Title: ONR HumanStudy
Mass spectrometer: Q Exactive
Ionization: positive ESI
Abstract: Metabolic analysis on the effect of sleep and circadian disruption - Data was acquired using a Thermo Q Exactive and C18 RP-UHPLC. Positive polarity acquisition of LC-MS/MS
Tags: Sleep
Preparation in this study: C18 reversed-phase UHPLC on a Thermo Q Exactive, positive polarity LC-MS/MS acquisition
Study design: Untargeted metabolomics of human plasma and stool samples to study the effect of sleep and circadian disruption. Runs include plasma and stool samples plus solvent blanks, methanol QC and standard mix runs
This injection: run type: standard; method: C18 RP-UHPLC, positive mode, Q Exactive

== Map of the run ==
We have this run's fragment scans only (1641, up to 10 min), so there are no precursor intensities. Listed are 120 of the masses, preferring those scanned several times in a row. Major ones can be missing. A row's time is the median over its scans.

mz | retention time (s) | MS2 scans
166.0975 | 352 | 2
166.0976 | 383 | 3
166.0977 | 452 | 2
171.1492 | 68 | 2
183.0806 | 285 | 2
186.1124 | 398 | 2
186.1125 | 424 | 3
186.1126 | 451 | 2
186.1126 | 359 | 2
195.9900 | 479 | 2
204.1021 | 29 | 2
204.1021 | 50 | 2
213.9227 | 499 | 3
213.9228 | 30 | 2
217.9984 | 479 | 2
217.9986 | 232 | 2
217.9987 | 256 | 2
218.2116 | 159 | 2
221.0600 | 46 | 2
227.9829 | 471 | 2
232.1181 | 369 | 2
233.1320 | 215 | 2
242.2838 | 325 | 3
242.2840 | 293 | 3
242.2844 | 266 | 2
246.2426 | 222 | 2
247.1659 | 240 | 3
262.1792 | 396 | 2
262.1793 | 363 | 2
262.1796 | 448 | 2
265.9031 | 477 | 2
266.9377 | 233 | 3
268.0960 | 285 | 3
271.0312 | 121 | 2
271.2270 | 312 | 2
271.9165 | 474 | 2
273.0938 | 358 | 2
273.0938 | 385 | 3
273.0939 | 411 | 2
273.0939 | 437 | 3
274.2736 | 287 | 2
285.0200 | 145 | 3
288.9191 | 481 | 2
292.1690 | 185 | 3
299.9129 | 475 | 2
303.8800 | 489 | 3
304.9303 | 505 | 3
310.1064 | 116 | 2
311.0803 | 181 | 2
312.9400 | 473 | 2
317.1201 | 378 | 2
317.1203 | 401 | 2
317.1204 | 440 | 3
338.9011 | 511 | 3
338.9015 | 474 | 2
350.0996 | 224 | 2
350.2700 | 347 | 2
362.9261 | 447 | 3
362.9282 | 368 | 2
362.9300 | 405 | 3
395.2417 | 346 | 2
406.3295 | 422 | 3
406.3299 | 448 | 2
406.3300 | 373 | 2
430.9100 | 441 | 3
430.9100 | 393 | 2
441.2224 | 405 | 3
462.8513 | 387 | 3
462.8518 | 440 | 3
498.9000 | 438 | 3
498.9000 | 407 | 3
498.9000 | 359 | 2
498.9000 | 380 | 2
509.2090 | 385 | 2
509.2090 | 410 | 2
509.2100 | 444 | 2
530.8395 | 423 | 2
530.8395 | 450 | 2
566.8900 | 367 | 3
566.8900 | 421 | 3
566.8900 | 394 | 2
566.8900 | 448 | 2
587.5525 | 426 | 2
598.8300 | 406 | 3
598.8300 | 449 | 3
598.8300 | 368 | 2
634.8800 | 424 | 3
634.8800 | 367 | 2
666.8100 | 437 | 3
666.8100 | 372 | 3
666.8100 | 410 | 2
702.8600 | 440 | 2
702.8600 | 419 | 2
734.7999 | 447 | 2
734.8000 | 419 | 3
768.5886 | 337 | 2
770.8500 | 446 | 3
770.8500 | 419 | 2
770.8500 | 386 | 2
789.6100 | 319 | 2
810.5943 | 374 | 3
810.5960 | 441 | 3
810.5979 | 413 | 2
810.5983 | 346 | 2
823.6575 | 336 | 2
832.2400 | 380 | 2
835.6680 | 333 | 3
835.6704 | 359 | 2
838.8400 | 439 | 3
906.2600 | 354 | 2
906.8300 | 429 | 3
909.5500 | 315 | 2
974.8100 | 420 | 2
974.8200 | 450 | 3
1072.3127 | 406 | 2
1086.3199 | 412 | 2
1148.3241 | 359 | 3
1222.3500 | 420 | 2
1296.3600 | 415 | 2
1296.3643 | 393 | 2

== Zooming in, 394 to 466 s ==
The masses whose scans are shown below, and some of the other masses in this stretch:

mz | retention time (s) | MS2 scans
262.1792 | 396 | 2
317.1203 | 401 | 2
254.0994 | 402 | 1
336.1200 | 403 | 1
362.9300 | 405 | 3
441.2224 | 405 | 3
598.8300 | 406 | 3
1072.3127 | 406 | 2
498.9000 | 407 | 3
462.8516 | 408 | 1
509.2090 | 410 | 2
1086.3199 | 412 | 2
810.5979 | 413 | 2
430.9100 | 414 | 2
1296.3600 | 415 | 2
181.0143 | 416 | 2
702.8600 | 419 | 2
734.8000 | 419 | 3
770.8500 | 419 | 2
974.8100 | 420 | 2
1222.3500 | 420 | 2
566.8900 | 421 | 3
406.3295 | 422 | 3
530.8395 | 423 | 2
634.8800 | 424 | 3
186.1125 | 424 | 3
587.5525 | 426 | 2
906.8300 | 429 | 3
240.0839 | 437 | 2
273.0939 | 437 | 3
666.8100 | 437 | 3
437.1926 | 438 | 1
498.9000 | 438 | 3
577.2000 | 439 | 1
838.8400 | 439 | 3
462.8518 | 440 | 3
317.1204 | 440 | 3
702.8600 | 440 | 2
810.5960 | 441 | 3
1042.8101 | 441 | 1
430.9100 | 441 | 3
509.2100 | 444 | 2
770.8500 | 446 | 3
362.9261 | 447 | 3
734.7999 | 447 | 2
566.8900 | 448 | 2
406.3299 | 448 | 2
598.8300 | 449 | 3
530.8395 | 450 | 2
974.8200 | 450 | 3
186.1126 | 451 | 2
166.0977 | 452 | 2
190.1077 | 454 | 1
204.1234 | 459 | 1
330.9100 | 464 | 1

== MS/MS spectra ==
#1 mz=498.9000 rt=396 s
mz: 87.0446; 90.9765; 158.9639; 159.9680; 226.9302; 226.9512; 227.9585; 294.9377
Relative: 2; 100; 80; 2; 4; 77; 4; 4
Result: Reads as salt cluster ion. (p = 0.96)

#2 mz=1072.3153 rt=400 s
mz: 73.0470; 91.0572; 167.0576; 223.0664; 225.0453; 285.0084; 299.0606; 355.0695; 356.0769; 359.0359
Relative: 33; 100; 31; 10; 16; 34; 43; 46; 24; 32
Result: Reads as siloxane background ion. (p = 0.95)

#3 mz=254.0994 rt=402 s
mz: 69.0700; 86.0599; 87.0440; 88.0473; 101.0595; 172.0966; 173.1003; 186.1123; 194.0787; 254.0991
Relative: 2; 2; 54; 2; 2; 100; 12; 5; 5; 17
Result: [M+Na]+ of C10H17NO5; best candidate, uncertain: 2-[acetyl(2-acetyloxyethyl)amino]ethyl acetate, CC(=O)OCCN(CCOC(C)=O)C(C)=O. (p = 0.65).
Ranked candidates for C10H17NO5 [M+Na]+: 2-[acetyl(2-acetyloxyethyl)amino]ethyl acetate, CC(=O)OCCN(CCOC(C)=O)C(C)=O (0.65) | none of these (0.35)
Annotated peaks: 87.0440 C4H7O2+ loss of C6H10NNaO3 | 172.0966 C8H14NO3+ loss of C2H3NaO2 | 186.1123 C9H16NO3+ loss of CHNaO2 | 194.0787 C8H13NNaO3+ loss of C2H4O2 | 254.0991 precursor

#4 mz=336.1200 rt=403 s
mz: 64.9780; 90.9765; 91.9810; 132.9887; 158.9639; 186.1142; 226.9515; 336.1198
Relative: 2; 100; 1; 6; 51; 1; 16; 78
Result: Best ion formula, uncertain: C18H19NNaO4+. Another ion of the same compound would help confirm this. Some main peaks are unassigned, so the spectrum may be mixed.

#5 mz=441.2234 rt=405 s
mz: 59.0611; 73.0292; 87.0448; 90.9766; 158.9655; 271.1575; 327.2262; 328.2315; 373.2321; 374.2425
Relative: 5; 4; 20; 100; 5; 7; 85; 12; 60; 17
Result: Unassigned.

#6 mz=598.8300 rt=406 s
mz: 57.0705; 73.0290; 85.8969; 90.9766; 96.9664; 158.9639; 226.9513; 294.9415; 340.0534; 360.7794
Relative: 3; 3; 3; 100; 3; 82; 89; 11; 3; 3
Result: Reads as inorganic or metal-containing ion. (p = 0.80)

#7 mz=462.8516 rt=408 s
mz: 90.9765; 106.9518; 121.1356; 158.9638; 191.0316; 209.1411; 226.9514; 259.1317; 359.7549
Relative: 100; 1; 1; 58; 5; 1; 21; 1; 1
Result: Probably not a sample metabolite as such: salt cluster ion, C4H8O10Cl2Na6K+. (p = 0.87)

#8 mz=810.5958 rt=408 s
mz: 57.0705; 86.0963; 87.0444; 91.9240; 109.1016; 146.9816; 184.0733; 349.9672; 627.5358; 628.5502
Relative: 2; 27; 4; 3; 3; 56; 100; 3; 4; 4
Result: C46H85NO8P+; most likely C46H84NO8P as [M+H]+. No structure assigned. A better scan would help confirm this. (p = 0.75).
Annotated peaks: 86.0963 C5H12N+ | 87.0444 C4H7O2+ | 184.0733 C5H15NO4P+

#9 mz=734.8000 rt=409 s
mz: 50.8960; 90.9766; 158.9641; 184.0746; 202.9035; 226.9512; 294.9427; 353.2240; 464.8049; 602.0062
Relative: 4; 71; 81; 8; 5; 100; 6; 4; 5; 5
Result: Probably not a sample metabolite as such: salt cluster ion, C8H4O10Cl2F12Na6K+. (p = 0.60)

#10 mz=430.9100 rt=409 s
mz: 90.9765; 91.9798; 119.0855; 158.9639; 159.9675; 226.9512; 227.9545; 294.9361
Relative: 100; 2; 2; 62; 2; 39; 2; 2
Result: Reads as salt cluster ion. (p = 0.80)

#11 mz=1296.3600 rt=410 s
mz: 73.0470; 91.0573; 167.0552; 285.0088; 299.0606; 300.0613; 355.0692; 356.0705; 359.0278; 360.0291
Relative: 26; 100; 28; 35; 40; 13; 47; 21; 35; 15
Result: Reads as siloxane background ion. (p = 0.95)

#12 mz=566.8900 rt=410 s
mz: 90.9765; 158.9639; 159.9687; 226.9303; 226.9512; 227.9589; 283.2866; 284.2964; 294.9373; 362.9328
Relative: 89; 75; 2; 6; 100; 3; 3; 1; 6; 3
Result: Reads as salt cluster ion. (p = 0.80)

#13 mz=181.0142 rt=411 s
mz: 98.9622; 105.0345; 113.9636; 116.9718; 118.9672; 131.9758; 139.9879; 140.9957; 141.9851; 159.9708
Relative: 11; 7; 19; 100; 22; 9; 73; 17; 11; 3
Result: Reads as inorganic or metal-containing ion. (p = 0.80)

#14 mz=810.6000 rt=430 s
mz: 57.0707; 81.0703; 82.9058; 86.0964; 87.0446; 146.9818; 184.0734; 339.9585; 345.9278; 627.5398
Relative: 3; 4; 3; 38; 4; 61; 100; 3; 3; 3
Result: C46H85NO8P+; most likely C46H84NO8P as [M+H]+. No structure assigned. (p = 0.91). Class: Glycerophospholipids. A better scan would help confirm this.
Annotated peaks: 86.0964 C5H12N+ | 184.0734 C5H15NO4P+

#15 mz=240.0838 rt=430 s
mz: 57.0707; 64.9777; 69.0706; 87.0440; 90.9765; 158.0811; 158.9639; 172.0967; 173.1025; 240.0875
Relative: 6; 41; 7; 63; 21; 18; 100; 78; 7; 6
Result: Not annotated.

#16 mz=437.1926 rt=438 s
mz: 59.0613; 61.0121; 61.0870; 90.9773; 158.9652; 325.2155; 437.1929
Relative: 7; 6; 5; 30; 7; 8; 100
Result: Best ion formula, uncertain: C24H30NaO6+.

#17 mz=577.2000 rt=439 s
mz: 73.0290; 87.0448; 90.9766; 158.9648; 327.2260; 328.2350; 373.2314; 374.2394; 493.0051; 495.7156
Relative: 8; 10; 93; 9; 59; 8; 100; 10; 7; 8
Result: Unassigned.

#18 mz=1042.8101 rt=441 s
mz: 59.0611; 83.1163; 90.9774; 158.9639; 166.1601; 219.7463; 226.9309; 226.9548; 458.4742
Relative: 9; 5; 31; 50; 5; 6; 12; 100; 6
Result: Probably not a sample metabolite as such: salt cluster ion, C15H11O26F6Na14+. (p = 0.68)

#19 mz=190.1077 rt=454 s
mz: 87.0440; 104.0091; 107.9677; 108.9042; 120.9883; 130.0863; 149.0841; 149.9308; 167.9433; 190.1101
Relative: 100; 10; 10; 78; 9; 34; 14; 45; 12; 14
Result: Composition C8H16NO4+; not identified further. Some main peaks are unassigned, so the spectrum may be mixed.

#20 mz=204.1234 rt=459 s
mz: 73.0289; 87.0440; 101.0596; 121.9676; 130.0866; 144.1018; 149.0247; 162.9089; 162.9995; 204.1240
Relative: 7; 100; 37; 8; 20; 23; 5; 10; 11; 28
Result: Best ion formula, uncertain: C9H18NO4+. (p = 0.74).
Annotated peaks: 73.0289 C3H5O2+ loss of C6H13NO2 | 87.0440 C4H7O2+ loss of C5H11NO2 | 101.0596 C5H9O2+ loss of C4H9NO2 | 130.0866 C6H12NO2+ loss of C3H6O2 | 144.1018 C7H14NO2+ loss of C2H4O2 | 204.1240 precursor

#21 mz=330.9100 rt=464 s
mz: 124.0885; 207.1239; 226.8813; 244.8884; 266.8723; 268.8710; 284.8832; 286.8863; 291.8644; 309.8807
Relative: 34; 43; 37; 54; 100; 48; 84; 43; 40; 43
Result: Reads as inorganic or metal-containing ion. (p = 0.65)

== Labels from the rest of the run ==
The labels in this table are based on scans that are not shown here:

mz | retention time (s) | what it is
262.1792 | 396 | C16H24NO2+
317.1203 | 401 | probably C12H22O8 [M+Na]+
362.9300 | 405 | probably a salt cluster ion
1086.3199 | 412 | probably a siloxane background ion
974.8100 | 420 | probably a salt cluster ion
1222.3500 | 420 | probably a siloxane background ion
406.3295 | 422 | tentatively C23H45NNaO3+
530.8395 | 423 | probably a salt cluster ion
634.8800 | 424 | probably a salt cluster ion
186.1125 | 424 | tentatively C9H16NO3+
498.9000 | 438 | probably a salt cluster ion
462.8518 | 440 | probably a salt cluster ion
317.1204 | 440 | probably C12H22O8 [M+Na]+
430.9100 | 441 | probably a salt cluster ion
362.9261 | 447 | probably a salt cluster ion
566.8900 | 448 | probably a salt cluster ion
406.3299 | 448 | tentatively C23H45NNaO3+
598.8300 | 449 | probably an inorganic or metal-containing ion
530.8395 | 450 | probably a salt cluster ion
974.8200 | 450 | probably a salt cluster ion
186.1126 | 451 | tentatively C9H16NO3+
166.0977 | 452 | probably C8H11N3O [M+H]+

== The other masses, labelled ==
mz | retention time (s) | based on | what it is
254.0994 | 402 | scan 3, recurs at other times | tentatively 2-[acetyl(2-acetyloxyethyl)amino]ethyl acetate, C10H17NO5 [M+Na]+, usually a lab contaminant (perhaps background, or a peak's tail)
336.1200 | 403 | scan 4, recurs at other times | tentatively C18H19NNaO4+ (the spectrum may be mixed) (perhaps background, or a peak's tail)
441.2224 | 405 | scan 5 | unassigned
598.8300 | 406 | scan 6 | probably an inorganic or metal-containing ion
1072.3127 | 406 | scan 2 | probably a siloxane background ion
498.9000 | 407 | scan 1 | probably a salt cluster ion
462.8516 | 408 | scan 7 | probably a salt cluster ion
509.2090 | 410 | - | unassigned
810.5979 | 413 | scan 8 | probably C46H84NO8P [M+H]+
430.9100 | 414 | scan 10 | probably a salt cluster ion
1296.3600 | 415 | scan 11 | probably a siloxane background ion
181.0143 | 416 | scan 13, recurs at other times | probably an inorganic or metal-containing ion (perhaps background, or a peak's tail)
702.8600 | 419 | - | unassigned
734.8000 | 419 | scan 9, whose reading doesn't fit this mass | unassigned
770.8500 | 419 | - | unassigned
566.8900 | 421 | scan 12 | probably a salt cluster ion
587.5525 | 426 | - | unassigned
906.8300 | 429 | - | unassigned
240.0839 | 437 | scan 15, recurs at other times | unassigned (perhaps background, or a peak's tail)
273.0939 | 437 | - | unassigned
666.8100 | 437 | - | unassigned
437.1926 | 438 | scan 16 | tentatively C24H30NaO6+
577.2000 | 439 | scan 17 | unassigned
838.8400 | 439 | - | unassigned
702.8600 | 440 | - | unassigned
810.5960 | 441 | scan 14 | probably C46H84NO8P [M+H]+
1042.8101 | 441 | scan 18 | probably a salt cluster ion
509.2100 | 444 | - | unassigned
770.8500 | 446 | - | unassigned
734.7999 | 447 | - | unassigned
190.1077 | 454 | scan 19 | probably C8H16NO4+ (the spectrum may be mixed)
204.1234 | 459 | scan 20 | tentatively C9H18NO4+
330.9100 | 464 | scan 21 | probably an inorganic or metal-containing ion